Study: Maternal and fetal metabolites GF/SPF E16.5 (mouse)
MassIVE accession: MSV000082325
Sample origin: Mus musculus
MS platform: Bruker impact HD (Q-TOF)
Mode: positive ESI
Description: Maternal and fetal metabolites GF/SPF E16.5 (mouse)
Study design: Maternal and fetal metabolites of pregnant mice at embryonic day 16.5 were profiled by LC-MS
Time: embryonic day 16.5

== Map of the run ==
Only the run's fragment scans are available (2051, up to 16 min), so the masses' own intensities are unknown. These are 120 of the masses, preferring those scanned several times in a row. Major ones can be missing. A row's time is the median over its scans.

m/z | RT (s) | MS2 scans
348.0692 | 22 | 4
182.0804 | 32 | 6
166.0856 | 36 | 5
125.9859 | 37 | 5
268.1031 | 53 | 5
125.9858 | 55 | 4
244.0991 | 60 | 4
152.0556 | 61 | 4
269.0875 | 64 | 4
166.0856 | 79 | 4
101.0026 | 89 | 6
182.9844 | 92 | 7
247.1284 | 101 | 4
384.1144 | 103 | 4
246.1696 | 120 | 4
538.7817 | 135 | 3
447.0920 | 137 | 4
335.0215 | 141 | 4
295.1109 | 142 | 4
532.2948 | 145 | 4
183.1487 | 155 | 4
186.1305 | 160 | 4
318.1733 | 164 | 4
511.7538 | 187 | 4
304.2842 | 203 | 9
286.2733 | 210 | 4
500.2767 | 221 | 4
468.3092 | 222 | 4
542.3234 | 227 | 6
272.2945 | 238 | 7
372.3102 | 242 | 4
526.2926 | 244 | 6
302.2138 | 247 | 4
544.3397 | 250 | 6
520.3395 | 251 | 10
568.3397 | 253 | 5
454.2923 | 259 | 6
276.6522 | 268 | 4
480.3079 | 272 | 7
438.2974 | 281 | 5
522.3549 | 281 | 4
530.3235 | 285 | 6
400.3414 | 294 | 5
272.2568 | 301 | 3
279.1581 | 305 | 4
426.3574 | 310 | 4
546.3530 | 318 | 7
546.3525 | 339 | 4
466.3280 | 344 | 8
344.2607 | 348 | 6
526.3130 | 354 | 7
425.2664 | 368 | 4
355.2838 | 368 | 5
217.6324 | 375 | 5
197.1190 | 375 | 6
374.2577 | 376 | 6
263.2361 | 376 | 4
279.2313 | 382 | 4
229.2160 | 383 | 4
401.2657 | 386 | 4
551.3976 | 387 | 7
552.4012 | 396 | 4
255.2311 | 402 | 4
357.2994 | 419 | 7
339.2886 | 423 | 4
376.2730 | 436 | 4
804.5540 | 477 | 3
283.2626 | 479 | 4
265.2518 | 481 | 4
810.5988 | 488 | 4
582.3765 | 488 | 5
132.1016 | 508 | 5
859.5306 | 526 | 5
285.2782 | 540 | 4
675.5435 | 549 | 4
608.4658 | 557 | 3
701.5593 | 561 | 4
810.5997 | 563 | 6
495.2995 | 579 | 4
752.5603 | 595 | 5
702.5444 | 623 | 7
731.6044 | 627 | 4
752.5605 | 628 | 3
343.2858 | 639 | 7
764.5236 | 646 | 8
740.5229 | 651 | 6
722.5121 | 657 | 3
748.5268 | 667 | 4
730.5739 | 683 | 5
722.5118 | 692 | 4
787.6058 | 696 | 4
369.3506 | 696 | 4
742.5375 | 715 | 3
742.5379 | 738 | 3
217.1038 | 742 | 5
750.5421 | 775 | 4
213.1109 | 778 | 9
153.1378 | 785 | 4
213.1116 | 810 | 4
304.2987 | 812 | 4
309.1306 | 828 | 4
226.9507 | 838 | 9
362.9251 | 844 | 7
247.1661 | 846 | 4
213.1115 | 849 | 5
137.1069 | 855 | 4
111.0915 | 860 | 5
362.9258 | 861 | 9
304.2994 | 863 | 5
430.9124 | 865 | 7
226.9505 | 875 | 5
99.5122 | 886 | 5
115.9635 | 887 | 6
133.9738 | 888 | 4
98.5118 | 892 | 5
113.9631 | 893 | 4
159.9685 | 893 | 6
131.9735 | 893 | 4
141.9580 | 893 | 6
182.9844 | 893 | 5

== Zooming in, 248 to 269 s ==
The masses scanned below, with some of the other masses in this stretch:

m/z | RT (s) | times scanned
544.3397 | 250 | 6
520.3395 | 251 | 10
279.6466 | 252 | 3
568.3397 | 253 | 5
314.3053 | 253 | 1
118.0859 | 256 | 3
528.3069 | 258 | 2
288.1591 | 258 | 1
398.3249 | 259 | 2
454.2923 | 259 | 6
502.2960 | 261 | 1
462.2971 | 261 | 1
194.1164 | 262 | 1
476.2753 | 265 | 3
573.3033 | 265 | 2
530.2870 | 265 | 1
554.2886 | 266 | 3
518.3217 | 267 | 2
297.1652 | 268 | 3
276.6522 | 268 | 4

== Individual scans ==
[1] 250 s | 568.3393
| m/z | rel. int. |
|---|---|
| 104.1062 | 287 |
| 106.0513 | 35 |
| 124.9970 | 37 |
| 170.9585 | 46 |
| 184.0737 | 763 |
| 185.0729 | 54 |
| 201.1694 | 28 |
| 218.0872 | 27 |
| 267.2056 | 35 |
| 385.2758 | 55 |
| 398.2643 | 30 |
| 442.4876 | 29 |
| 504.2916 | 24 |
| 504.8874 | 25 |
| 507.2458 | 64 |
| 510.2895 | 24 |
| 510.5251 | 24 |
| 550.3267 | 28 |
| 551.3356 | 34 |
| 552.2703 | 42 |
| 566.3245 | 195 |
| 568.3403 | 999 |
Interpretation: [M+H]+ of LPC 22:6, C30H50NO7P (rule-based lipid annotation). Double-bond position and branching are not determined.
Peak assignments:
104.1062: C5H14NO+
267.2056: C13H32O3P+
568.3403: C30H51NO7P+ precursor

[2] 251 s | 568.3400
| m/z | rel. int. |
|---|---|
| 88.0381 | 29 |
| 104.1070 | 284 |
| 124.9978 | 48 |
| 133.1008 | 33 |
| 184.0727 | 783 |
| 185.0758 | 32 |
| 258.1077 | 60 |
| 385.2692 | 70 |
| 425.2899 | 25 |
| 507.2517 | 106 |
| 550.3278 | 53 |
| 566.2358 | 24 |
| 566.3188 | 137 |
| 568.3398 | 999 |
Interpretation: [M+H]+ of LPC 22:6, C30H50NO7P (rule-based lipid annotation). Double-bond position and branching are not determined.
Peak assignments:
104.1070: C5H14NO+
133.1008: C10H13+
184.0727: C5H15NO4P+
258.1077: C8H21NO6P+
385.2692: C18H42O6P+
550.3278: C30H49NO6P+
568.3398: C30H51NO7P+ precursor

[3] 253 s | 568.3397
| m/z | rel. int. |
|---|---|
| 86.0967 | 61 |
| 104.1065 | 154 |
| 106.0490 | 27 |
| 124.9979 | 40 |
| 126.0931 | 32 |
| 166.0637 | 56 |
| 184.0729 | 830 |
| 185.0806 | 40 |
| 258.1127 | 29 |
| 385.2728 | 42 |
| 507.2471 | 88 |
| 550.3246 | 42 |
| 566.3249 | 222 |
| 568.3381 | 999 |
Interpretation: [M+H]+ of LPC 22:6, C30H50NO7P (rule-based lipid annotation). Double-bond position and branching are not determined.
Peak assignments:
86.0967: C5H12N+
104.1065: C5H14NO+
166.0637: C12H8N+
184.0729: C5H15NO4P+
185.0806: C9H13O4+
550.3246: C30H49NO6P+
568.3381: C30H51NO7P+ precursor

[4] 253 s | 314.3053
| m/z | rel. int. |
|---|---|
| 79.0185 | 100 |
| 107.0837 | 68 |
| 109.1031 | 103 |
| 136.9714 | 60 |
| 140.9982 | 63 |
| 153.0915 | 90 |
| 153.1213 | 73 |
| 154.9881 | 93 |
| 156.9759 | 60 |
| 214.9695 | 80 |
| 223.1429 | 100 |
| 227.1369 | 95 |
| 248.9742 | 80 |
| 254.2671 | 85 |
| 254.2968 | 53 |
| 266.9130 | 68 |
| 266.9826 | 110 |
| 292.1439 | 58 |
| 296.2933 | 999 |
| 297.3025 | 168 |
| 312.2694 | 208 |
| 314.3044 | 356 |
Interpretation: Ion C19H40NO2+, likely [M+H]+ of C19H39NO2; structure open. Estimated probability 0.83.
Peak assignments:
296.2933: C19H38NO+
314.3044: C19H40NO2+ precursor

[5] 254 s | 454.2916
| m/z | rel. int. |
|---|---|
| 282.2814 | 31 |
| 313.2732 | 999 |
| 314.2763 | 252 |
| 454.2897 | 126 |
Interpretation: LPE 16:0, C21H44NO7P, [M+H]+; lysophosphatidylethanolamine by its class-specific fragments.
Peak assignments:
313.2732: C19H37O3+
454.2897: C21H45NO7P+ precursor

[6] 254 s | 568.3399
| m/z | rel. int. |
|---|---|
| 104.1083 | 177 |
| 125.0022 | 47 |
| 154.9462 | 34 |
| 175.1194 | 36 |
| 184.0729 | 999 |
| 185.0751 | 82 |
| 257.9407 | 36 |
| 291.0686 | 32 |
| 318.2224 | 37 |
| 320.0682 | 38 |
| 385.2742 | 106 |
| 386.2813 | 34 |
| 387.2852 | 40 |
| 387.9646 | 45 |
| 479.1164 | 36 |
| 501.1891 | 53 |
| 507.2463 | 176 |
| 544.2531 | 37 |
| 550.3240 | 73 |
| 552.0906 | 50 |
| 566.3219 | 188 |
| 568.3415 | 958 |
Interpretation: Likely the lipid LPC 22:6 (C30H50NO7P, [M+H]+). A better scan would help confirm this. Estimated probability 0.70.
Peak assignments:
184.0729: C5H15NO4P+
385.2742: C25H37O3+
387.2852: C25H39O3+
550.3240: C30H49NO6P+
568.3415: C30H51NO7P+ precursor

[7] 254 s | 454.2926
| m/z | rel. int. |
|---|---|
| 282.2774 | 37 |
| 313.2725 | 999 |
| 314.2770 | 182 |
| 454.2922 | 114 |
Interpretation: [M+H]+ of LPE 16:0, C21H44NO7P (rule-based lipid annotation).
Peak assignments:
313.2725: C19H37O3+

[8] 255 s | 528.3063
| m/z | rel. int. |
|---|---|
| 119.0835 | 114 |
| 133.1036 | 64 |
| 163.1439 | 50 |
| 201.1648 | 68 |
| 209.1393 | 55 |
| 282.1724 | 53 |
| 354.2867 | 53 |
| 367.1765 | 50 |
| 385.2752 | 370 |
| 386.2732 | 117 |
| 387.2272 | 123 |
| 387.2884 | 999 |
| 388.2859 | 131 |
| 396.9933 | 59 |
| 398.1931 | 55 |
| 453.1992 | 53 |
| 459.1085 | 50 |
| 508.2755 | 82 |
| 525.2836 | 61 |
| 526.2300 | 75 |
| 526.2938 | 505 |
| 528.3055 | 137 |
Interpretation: Lipid: LPE 22:5 (C27H46NO7P, [M+H]+). The chain is known only by its carbons and double bonds.
Peak assignments:
387.2272: C20H36O5P+
387.2884: C25H39O3+
388.2859: C24H38NO3+
528.3055: C27H47NO7P+ precursor

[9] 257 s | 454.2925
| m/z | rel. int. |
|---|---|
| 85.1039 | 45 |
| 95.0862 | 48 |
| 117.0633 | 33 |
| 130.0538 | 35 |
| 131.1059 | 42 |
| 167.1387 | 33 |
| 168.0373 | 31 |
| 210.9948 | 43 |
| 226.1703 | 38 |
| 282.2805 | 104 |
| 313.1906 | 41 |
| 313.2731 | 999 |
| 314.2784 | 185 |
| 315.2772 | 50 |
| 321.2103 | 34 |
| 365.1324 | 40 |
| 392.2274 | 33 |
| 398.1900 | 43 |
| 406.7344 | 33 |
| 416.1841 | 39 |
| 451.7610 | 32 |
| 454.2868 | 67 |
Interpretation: Lipid: LPE 16:0 (C21H44NO7P, [M+H]+). The spectrum gives chain length, not branching or attachment site.
Peak assignments:
95.0862: C7H11+
131.1059: C7H15O2+
313.2731: C19H37O3+
454.2868: C21H45NO7P+ precursor

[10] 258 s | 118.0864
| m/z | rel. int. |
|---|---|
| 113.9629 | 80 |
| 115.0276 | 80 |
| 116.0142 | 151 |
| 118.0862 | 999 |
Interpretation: Ion formula C5H12NO2+; adduct and structure open.

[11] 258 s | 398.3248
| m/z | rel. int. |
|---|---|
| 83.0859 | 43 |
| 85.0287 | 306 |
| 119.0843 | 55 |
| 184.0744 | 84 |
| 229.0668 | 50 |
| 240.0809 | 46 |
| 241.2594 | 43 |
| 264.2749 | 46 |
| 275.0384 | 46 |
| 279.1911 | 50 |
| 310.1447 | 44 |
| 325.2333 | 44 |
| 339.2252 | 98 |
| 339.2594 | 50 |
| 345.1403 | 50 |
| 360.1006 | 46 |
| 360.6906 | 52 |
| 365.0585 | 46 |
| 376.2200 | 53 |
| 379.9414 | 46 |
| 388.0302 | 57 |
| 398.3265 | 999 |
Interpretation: Best ion formula, uncertain: C23H44NO4+.

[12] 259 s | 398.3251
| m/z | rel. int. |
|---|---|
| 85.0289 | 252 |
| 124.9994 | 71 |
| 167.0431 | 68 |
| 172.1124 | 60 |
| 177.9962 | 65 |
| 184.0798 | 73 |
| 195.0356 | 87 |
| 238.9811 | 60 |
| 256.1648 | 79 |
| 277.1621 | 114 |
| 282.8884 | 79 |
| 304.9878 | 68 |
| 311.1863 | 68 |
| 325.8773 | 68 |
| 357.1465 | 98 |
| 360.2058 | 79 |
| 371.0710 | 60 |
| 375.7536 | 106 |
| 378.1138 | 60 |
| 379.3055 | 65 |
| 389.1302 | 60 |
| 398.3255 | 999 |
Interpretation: Best ion formula, uncertain: C23H44NO4+.

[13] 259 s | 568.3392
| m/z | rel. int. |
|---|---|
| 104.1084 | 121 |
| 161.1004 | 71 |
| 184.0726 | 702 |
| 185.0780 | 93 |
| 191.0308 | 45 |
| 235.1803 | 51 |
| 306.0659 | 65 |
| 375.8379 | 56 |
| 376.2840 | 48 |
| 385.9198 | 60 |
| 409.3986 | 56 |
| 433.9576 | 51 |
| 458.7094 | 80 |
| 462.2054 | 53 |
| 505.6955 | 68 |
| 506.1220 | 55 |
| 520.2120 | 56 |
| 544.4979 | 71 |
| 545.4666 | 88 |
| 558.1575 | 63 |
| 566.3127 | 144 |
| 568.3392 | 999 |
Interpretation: Tentatively the lipid LPC 22:6 (C30H50NO7P, [M+H]+). Estimated probability 0.58.
Peak assignments:
184.0726: C5H15NO4P+
191.0308: C3H12O7P+
376.2840: C23H38NO3+
568.3392: C30H51NO7P+ precursor

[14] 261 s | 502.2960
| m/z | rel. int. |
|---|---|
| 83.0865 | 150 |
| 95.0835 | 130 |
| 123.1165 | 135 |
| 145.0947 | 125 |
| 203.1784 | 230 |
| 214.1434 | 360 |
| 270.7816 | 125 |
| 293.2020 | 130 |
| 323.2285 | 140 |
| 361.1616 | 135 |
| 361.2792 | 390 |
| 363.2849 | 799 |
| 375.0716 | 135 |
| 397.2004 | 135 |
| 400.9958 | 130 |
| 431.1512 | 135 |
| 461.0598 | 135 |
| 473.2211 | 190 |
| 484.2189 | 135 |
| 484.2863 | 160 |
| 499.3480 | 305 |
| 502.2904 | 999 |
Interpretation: Losses from the precursor: H2O to 484.2863. By mass alone: 123.1165 C9H15+. No formula scored well. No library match.

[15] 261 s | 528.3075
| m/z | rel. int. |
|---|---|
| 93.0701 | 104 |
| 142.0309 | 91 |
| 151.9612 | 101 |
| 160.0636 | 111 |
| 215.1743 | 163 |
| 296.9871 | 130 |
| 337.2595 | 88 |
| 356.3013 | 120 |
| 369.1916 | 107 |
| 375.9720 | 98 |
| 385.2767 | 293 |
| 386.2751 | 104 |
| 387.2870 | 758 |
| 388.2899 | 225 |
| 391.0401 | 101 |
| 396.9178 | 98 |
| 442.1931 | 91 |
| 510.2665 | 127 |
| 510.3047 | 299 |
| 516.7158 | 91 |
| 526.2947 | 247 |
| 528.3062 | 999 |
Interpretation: Fragments are those of a lysophosphatidylethanolamine. Mass fits LPE 22:5, C27H46NO7P, as [M+H]+.
Peak assignments:
93.0701: C7H9+
387.2870: C25H39O3+
528.3062: C27H47NO7P+ precursor

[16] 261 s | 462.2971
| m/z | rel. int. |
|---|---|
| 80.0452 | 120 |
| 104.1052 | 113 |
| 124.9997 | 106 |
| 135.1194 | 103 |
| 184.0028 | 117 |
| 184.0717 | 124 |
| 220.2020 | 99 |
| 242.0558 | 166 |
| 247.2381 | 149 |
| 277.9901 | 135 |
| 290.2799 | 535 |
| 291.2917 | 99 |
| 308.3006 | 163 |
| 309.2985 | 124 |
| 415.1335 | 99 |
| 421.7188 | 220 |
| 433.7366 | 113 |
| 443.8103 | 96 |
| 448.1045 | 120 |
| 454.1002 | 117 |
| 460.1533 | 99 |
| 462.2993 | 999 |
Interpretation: Best ion formula, uncertain: C23H45NO6P+. This ion alone may not settle the call.

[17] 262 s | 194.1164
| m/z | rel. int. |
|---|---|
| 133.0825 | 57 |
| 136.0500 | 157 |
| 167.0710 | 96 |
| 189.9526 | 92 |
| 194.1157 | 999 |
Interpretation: Best ion formula, uncertain: C11H16NO2+. A better scan would help confirm this.

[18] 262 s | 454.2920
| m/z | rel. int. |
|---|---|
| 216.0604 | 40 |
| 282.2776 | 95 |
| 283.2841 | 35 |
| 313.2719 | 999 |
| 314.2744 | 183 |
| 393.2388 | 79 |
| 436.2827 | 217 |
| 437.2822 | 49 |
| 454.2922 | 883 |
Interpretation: [M+H]+ of LPE 16:0, C21H44NO7P (rule-based lipid annotation).
Peak assignments:
282.2776: C18H36NO+
313.2719: C19H37O3+
393.2388: C19H38O6P+
436.2827: C21H43NO6P+
454.2922: C21H45NO7P+ precursor

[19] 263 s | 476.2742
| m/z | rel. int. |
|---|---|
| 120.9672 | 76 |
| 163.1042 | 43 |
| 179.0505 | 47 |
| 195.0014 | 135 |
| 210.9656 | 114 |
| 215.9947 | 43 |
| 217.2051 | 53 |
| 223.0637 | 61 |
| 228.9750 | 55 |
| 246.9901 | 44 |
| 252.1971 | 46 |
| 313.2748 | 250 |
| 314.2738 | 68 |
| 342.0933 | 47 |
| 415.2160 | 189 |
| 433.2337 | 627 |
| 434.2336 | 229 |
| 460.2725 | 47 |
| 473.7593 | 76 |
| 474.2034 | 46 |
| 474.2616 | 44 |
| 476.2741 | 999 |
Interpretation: Likely the lipid LPE 16:0 (C21H44NO7P, [M+Na]+). Estimated probability 0.82.
Peak assignments:
120.9672: C2H2O4P+
195.0014: C3H9NaO6P+
313.2748: C19H37O3+
433.2337: C19H39NaO7P+
476.2741: C21H44NNaO7P+ precursor

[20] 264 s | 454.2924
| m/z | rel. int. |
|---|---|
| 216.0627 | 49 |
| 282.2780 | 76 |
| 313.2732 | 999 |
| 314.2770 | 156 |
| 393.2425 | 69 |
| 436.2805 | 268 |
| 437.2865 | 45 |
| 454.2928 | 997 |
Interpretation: Fragments are those of a lysophosphatidylethanolamine. Mass fits LPE 16:0, C21H44NO7P, as [M+H]+. Branching and the place of the chain on the backbone are not determined.
Peak assignments:
216.0627: C5H15NO6P+
282.2780: C18H36NO+
313.2732: C19H37O3+
436.2805: C21H43NO6P+
454.2928: C21H45NO7P+ precursor

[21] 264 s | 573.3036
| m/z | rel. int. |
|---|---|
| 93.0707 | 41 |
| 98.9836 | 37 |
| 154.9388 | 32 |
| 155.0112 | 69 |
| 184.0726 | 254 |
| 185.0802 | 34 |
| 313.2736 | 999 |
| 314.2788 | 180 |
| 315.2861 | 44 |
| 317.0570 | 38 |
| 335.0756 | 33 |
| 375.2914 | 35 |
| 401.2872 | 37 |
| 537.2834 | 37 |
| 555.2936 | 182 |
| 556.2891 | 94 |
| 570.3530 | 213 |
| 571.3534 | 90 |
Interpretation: Likely the lipid LPI 16:0 (C25H49O12P, [M+H]+). Estimated probability 0.88.
Peak assignments:
93.0707: C7H9+
313.2736: C19H37O3+
315.2861: C19H39O3+
555.2936: C25H48O11P+

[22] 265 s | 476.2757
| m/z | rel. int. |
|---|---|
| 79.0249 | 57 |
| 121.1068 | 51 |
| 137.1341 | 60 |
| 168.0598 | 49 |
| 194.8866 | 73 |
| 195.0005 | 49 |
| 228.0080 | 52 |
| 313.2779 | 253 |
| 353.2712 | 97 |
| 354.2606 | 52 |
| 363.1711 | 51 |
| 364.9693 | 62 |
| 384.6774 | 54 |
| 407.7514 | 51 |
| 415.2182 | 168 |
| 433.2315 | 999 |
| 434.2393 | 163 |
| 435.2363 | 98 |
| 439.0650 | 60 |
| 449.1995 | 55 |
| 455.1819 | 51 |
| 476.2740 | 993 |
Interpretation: Likely the lipid LPE 16:0 (C21H44NO7P, [M+Na]+). Estimated probability 0.74.
Peak assignments:
415.2182: C19H37NaO6P+
433.2315: C19H39NaO7P+
476.2740: C21H44NNaO7P+ precursor

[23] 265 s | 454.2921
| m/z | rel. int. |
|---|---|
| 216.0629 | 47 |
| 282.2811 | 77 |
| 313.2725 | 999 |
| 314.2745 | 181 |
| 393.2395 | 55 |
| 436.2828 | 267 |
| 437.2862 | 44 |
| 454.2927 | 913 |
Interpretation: [M+H]+ of LPE 16:0, C21H44NO7P (rule-based lipid annotation).
Peak assignments:
216.0629: C5H15NO6P+
313.2725: C19H37O3+
393.2395: C19H38O6P+
436.2828: C21H43NO6P+
454.2927: C21H45NO7P+ precursor

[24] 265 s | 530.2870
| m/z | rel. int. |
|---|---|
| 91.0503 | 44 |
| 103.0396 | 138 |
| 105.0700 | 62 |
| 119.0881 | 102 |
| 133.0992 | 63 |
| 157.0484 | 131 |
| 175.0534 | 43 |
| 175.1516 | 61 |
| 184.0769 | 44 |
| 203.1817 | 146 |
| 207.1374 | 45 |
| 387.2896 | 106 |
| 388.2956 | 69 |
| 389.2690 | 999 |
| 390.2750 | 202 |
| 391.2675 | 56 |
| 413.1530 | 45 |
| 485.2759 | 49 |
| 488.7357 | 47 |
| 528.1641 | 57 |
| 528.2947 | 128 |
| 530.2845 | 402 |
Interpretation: Ion formula C26H45NO8P+; adduct and structure open. Estimated probability 0.96. Class: Glycerophospholipids.
Peak assignments:
103.0396: C4H7O3+
105.0700: C8H9+
157.0484: C7H9O4+
207.1374: C13H19O2+
387.2896: C25H39O3+
389.2690: C24H37O4+
530.2845: C26H45NO8P+ precursor

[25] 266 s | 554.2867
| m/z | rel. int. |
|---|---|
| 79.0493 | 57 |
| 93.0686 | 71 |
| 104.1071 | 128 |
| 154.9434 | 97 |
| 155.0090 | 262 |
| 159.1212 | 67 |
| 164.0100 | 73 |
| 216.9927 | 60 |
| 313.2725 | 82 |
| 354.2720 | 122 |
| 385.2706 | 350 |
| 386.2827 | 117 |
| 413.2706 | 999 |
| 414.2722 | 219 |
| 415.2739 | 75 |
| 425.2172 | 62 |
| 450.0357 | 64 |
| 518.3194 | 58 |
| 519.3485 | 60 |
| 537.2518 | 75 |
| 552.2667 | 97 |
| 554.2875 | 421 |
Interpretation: Best ion formula, uncertain: C26H46NNaO8P+.

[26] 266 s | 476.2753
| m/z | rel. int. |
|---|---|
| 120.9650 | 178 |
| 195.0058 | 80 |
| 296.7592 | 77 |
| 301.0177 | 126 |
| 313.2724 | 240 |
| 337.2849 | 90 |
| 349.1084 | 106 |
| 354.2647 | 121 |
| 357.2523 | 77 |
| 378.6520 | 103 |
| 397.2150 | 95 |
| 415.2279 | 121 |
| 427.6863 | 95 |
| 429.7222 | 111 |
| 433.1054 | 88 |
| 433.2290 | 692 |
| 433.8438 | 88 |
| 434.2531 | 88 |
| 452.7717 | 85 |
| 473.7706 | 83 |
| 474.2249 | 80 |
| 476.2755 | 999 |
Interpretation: Likely the lipid LPE 16:0 (C21H44NO7P, [M+Na]+).

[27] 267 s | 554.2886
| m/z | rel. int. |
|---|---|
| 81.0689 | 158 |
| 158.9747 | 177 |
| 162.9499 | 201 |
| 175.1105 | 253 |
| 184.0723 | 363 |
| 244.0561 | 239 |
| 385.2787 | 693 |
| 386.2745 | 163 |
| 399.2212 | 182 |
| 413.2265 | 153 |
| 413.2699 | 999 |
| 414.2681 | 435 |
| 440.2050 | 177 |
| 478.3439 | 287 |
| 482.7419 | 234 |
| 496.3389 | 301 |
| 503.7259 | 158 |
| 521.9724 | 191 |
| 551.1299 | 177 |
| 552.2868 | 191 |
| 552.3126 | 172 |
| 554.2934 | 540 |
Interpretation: Losses from the precursor: C2H8NO4P to 413.2699. No formula scored well. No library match.

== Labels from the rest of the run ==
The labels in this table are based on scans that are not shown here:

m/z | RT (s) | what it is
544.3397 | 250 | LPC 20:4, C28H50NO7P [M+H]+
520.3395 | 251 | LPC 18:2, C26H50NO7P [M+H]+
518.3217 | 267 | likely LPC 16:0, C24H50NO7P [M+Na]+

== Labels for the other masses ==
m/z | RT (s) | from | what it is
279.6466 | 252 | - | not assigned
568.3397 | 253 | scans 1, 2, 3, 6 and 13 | LPC 22:6, C30H50NO7P [M+H]+
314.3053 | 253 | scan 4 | probably C19H39NO2 [M+H]+
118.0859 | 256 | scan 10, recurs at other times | probably C5H12NO2+ (perhaps background, or a peak's tail)
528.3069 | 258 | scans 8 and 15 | LPE 22:5, C27H46NO7P [M+H]+
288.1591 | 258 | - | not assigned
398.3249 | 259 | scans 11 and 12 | tentatively C23H44NO4+
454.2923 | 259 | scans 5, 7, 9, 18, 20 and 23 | LPE 16:0, C21H44NO7P [M+H]+
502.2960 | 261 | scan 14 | not assigned
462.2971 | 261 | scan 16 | tentatively C23H45NO6P+
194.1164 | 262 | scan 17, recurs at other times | tentatively C11H16NO2+ (perhaps background, or a peak's tail)
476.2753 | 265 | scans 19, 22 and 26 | likely LPE 16:0, C21H44NO7P [M+Na]+
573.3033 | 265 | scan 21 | likely LPI 16:0, C25H49O12P [M+H]+
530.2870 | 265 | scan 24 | C26H45NO8P+
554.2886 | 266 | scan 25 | tentatively C26H46NNaO8P+
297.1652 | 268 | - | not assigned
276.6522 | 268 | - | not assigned